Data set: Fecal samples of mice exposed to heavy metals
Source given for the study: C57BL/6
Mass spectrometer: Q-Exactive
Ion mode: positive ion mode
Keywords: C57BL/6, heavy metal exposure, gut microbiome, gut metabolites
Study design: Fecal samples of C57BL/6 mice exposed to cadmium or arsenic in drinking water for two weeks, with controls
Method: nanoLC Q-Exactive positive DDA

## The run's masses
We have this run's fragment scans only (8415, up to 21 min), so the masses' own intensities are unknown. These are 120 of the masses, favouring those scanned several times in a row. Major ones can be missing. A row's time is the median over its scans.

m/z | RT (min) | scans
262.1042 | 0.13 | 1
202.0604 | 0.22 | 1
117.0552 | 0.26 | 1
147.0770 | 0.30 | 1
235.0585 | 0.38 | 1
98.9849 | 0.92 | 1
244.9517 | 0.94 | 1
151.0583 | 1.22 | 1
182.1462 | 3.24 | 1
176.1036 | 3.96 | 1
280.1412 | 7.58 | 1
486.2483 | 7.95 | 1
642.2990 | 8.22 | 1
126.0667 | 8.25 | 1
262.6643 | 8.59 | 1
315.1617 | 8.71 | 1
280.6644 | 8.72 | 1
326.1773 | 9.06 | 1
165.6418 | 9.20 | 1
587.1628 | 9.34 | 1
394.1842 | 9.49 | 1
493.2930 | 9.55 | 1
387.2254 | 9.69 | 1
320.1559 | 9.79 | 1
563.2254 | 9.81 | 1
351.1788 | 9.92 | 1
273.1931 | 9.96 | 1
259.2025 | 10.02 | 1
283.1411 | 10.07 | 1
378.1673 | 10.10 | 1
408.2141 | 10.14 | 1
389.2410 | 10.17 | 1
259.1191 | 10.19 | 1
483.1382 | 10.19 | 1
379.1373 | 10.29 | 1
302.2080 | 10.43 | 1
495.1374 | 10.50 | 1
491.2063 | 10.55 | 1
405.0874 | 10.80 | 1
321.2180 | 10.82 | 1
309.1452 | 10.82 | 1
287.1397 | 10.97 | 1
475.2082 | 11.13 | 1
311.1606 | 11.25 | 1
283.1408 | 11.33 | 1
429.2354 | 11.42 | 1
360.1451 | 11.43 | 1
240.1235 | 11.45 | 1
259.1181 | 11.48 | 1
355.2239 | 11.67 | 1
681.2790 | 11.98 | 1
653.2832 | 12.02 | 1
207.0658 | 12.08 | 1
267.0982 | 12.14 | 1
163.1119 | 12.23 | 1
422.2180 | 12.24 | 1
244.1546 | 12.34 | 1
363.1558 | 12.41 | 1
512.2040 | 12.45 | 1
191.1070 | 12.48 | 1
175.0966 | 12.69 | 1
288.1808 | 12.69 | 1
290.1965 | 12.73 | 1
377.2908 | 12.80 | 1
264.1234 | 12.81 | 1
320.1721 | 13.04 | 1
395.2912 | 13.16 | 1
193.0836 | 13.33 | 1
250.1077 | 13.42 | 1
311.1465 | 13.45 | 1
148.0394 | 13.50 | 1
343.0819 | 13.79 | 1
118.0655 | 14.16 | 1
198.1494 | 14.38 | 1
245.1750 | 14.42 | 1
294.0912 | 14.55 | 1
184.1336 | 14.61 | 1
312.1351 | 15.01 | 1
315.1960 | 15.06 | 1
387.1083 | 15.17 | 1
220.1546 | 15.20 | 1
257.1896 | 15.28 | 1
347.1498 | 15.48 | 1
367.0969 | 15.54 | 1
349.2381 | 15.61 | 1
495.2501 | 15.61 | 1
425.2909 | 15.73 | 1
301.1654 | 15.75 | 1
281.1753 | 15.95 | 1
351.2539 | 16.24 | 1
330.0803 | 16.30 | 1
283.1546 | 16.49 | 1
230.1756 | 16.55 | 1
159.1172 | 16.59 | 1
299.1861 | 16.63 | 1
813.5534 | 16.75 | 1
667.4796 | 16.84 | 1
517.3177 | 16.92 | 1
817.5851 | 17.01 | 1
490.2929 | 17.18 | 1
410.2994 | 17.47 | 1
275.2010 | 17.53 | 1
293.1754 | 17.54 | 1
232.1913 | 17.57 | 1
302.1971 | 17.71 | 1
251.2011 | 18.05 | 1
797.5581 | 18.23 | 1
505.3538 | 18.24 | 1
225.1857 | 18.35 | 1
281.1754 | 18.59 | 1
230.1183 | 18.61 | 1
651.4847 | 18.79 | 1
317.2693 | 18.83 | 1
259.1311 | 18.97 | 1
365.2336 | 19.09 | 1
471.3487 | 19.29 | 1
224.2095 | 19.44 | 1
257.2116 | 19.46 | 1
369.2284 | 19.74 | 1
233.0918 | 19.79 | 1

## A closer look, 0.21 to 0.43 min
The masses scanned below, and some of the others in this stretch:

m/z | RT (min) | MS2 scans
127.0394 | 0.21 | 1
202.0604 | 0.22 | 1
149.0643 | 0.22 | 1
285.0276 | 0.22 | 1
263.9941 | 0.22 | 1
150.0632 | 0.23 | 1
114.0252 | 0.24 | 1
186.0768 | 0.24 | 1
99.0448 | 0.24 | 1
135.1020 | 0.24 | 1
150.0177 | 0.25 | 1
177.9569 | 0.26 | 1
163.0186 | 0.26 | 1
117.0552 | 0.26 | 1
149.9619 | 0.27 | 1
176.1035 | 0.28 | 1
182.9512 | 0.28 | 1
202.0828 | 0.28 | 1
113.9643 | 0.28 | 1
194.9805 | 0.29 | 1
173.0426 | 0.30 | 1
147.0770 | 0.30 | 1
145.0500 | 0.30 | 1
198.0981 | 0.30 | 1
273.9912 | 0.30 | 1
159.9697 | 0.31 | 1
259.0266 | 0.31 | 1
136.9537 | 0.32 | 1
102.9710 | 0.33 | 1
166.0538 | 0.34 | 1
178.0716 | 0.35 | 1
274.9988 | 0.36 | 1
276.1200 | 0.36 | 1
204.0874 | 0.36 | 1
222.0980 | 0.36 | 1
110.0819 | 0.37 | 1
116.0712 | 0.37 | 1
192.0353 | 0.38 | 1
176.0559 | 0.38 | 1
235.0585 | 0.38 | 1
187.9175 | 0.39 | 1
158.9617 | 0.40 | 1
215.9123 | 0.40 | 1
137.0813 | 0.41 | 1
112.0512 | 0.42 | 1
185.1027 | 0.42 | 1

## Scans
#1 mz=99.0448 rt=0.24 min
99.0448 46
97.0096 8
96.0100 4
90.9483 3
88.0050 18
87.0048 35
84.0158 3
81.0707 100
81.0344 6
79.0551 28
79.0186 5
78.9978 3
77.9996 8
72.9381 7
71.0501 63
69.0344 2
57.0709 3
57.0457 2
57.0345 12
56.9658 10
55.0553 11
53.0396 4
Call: Best ion formula, uncertain: C5H7O2+.

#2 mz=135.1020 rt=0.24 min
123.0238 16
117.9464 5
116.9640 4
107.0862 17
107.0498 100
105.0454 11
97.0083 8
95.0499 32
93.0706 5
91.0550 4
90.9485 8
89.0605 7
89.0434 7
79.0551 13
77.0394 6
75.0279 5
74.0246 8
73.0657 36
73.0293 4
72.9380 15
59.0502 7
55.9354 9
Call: Ion C6H15O3+, likely [M+H]+ of C6H14O3; structure open. Some main peaks are unassigned, so the spectrum may be mixed.

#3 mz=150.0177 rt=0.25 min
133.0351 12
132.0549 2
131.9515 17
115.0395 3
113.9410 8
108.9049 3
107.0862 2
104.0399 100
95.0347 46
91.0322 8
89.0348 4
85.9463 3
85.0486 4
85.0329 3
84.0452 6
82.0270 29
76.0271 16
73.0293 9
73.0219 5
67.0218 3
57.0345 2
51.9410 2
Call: Low-mass fragments fit 73.0293 C3H5O2+.

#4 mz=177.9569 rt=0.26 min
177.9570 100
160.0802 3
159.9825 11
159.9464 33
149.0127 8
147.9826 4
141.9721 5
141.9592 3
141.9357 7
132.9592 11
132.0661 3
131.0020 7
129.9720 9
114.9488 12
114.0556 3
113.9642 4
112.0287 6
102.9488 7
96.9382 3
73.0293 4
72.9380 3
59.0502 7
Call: Reads as inorganic or metal-containing ion. (p = 0.80)

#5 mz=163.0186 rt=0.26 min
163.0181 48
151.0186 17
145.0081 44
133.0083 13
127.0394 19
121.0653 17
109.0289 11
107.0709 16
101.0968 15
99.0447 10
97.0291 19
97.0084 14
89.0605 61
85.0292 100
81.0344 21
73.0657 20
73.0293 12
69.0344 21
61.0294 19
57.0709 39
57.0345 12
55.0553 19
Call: Neutral losses: H2O to 145.0081, CH2O to 133.0083. Low-mass fragments fit 85.0292 C4H5O2+, 73.0293 C3H5O2+, 69.0344 C4H5O+, 61.0294 C2H5O2+.

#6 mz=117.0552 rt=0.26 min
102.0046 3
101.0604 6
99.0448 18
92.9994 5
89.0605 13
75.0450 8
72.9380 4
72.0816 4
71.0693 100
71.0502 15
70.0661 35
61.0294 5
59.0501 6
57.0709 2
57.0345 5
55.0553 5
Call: Neutral losses: H2O to 99.0448, CO to 89.0605, CH2O2 to 71.0502. Low-mass fragments fit 101.0604 C5H9O2+, 99.0448 C5H7O2+, 89.0605 C4H9O2+, 75.0450 C3H7O2+, 71.0502 C4H7O+, 59.0501 C3H7O+.

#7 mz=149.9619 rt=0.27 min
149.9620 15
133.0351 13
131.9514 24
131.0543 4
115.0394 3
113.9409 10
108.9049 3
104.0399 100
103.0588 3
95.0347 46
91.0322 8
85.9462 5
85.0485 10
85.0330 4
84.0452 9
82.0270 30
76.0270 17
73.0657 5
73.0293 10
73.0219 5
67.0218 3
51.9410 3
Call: Neutral losses: H2O to 131.9514, 2 H2O to 113.9409.

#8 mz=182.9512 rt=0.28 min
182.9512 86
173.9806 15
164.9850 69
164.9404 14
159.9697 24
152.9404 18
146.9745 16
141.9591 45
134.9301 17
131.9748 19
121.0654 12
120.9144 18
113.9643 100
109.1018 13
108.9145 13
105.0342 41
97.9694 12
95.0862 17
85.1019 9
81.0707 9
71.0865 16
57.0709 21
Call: Reads as iron adduct ion (FeC3H8O3Cl+). (p = 0.96)

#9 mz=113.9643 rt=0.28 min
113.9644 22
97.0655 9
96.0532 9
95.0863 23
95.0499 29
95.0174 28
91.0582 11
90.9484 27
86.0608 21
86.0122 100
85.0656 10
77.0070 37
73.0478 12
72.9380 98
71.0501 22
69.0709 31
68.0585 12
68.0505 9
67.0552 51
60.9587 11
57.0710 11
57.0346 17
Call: Reads as iron adduct ion (FeC2H4NO+). A better scan would help confirm this. (p = 0.95)

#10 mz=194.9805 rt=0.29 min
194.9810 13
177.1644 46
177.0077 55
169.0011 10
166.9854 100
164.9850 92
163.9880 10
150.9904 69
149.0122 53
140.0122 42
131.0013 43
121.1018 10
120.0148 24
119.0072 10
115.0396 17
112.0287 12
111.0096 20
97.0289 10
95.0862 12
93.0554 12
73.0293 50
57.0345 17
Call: Neutral losses: CO to 166.9854, CO2 to 150.9904.

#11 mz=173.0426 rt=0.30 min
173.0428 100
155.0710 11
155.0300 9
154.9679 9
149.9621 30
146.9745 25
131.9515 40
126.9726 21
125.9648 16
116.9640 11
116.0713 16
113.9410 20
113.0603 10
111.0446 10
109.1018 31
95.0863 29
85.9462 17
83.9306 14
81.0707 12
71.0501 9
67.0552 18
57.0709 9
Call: Low-mass fragments fit 71.0501 C4H7O+.

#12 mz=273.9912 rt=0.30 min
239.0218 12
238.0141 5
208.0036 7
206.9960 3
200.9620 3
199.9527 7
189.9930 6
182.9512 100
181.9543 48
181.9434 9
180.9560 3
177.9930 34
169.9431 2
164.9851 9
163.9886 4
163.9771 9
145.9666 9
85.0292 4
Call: Reads as inorganic or metal-containing ion. (p = 0.80)

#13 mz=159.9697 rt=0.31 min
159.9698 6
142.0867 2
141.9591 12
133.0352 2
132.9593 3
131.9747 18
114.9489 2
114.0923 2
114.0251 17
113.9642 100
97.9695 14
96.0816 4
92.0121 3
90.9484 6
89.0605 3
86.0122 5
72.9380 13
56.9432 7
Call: Reads as inorganic or metal-containing ion. (p = 0.80)

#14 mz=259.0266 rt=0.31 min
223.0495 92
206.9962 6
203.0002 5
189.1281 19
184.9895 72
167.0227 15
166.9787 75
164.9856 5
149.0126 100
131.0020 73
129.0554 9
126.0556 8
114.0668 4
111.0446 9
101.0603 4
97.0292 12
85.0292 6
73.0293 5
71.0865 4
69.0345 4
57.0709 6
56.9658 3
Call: Reads as metal adduct ion. (p = 0.57)

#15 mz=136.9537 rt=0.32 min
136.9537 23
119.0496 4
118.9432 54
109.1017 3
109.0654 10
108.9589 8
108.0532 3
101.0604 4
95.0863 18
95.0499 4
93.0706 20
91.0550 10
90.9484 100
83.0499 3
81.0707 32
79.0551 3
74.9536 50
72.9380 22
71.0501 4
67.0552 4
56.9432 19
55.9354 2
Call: Reads as inorganic or metal-containing ion. (p = 0.80)

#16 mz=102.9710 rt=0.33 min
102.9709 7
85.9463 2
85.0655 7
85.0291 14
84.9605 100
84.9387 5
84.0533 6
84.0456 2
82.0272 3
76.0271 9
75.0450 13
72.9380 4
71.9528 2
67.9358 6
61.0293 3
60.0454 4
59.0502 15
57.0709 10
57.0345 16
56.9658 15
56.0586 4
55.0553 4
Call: Neutral losses: H2O to 84.9605, CH2O2 to 56.9658.

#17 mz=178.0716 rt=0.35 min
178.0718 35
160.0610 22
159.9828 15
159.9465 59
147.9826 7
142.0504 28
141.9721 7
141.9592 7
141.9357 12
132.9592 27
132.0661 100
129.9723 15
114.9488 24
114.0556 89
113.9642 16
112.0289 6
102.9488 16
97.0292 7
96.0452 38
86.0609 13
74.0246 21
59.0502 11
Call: Ion C6H12NO5+, likely [M+H]+ of C6H11NO5; structure open. (p = 0.97). Class: Carboxylic acids and derivatives.
Peak assignments:
  59.0502 C3H7O+
  74.0246 C2H4NO2+
  86.0609 C4H8NO+ loss of C2H4O4
  96.0452 C5H6NO+
  97.0292 C5H5O2+
  114.0556 C5H8NO2+ loss of CH2O2 + H2O
  132.0661 C5H10NO3+ loss of CH2O2
  142.0504 C6H8NO3+ loss of 2 H2O
  160.0610 C6H10NO4+ loss of H2O
  178.0718 C6H12NO5+ (precursor)

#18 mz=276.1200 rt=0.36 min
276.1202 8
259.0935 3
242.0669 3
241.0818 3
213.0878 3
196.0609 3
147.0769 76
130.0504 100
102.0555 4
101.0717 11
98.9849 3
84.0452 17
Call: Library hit: gamma-Glutamylglutamine; C10H17N3O6; [M+H]+; N=C(O)CCC(N=C(O)CCC(N)C(=O)O)C(=O)O. Alternative with the same formula: Glu-Gln (NC(=O)CCC(NC(=O)C(N)CCC(=O)O)C(=O)O).
Peak assignments:
  84.0452 C4H6NO+
  101.0717 C4H9N2O+
  102.0555 C4H8NO2+
  130.0504 C5H8NO3+
  147.0769 C5H11N2O3+
  196.0609 C9H10NO4+
  213.0878 C9H13N2O4+ loss of CH5NO2
  259.0935 C10H15N2O6+ loss of NH3
  276.1202 C10H18N3O6+ (precursor)

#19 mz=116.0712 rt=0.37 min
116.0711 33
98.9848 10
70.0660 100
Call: Ion C5H10NO2+, likely [M+H]+ of C5H9NO2; structure open. (p = 0.78). Class: Carboxylic acids and derivatives.
Peak assignments:
  70.0660 C4H8N+ loss of CH2O2
  116.0711 C5H10NO2+ (precursor)
Structure candidates for C5H9NO2 [M+H]+, most likely first:
  Proline, O=C(O)C1CCCN1 (18%)
  Allylglycine, C=CCC(N)C(=O)O (3%)
  none of these (79%)

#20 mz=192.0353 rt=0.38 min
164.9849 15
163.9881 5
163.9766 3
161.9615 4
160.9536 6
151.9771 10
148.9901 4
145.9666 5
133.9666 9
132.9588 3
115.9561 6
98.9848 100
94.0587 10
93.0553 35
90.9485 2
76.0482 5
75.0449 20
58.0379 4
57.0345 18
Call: Reads as inorganic or metal-containing ion. (p = 0.80)

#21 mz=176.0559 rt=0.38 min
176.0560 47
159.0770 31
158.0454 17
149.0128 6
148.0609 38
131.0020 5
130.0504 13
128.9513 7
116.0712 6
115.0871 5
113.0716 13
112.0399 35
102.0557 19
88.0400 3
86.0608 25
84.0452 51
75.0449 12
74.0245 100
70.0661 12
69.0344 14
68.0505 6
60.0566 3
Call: Ion formula C6H10NO5+; adduct and structure open. (p = 0.99).
Peak assignments:
  68.0505 C4H6N+
  69.0344 C4H5O+
  70.0661 C4H8N+
  74.0245 C2H4NO2+
  75.0449 C3H7O2+
  84.0452 C4H6NO+ loss of C2H4O4
  86.0608 C4H8NO+ loss of C2H2O4
  102.0557 C4H8NO2+ loss of C2H2O3
  112.0399 C5H6NO2+ loss of CH2O2 + H2O
  130.0504 C5H8NO3+ loss of CH2O2
  148.0609 C5H10NO4+ loss of CO
  158.0454 C6H8NO4+ loss of H2O
  176.0560 C6H10NO5+ (precursor)

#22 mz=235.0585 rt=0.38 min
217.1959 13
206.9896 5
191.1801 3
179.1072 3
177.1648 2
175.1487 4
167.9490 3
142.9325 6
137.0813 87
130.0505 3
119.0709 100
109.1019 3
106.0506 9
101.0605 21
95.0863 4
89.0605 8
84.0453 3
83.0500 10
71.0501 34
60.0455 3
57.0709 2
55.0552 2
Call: Neutral losses: H3PO4 to 137.0813. Low-mass fragments fit 106.0506 C3H8NO3+, 101.0605 C5H9O2+, 89.0605 C4H9O2+, 83.0500 C5H7O+, 71.0501 C4H7O+. Formula candidates: C7H16KO6+, score 0.13.

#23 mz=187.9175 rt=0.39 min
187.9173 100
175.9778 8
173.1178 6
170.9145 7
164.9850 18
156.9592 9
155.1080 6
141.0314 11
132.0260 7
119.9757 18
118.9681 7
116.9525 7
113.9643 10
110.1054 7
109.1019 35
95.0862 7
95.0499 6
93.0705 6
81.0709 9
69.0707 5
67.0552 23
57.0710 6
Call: No annotation.

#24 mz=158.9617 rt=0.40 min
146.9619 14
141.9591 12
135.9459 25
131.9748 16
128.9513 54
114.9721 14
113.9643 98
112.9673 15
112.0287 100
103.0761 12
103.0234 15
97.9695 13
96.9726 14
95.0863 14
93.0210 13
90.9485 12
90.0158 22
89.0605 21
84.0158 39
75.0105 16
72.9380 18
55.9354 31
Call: Reads as salt cluster ion. (p = 0.95)

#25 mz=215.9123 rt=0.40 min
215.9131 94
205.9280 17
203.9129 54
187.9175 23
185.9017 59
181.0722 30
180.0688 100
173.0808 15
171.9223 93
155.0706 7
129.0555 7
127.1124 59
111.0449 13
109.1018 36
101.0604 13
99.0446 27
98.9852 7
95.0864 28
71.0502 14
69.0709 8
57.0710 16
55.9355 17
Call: Reads as iron adduct ion (FeC2H5O6Cl+). (p = 0.84)

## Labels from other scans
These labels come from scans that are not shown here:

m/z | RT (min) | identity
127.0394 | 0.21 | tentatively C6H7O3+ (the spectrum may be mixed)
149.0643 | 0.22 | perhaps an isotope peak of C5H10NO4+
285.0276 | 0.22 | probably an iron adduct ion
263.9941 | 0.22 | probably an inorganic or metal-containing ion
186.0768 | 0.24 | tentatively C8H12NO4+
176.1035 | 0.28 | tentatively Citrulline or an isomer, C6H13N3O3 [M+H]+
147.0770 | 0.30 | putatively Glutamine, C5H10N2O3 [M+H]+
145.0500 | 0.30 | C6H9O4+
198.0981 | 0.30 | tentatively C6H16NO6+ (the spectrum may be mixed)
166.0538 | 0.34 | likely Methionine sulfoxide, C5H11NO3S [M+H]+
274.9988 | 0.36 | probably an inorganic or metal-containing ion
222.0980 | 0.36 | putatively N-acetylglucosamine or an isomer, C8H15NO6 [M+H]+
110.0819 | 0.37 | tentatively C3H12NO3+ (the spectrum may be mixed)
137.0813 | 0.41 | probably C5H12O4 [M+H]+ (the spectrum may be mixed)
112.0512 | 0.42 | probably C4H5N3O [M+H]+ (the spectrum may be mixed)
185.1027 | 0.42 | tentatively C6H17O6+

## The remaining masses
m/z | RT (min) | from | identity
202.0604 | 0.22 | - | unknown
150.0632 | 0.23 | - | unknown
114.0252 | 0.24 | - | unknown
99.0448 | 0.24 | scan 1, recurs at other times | tentatively C5H7O2+ (perhaps background, or a peak's tail)
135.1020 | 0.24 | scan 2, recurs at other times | probably C6H14O3 [M+H]+ (the spectrum may be mixed) (perhaps background, or a peak's tail)
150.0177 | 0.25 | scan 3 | unknown
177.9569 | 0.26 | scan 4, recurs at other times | probably an inorganic or metal-containing ion (perhaps background, or a peak's tail)
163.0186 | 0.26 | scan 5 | unknown
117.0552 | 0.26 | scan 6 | unknown
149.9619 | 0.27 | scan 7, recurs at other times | unknown (perhaps background, or a peak's tail)
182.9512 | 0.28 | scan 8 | probably an iron adduct ion
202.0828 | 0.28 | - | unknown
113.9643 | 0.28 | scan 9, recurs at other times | probably an iron adduct ion (perhaps background, or a peak's tail)
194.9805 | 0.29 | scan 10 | unknown
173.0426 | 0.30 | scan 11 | unknown
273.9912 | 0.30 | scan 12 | probably an inorganic or metal-containing ion
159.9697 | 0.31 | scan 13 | probably an inorganic or metal-containing ion
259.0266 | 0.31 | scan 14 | probably a metal adduct ion
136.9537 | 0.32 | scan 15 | probably an inorganic or metal-containing ion
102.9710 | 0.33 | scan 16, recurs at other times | unknown (perhaps background, or a peak's tail)
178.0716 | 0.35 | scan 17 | probably C6H11NO5 [M+H]+
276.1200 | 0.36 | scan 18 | putatively gamma-Glutamylglutamine or an isomer, C10H17N3O6 [M+H]+
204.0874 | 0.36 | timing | probably [M+H-H2O]+ of the molecule that gives 222.0980 (putatively N-acetylglucosamine or an isomer)
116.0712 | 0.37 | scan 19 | probably C5H9NO2 [M+H]+
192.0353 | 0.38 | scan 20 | probably an inorganic or metal-containing ion
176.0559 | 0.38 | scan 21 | C6H10NO5+
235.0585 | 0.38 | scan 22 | unknown
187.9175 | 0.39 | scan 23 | unknown
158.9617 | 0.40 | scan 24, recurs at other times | probably a salt cluster ion (perhaps background, or a peak's tail)
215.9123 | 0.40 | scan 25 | probably an iron adduct ion

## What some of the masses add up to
- At 0.36 min, 2 masses probably come from one molecule, putatively N-acetylglucosamine or an isomer (C8H15NO6): 222.0980 [M+H]+ and 204.0874 [M+H-H2O]+.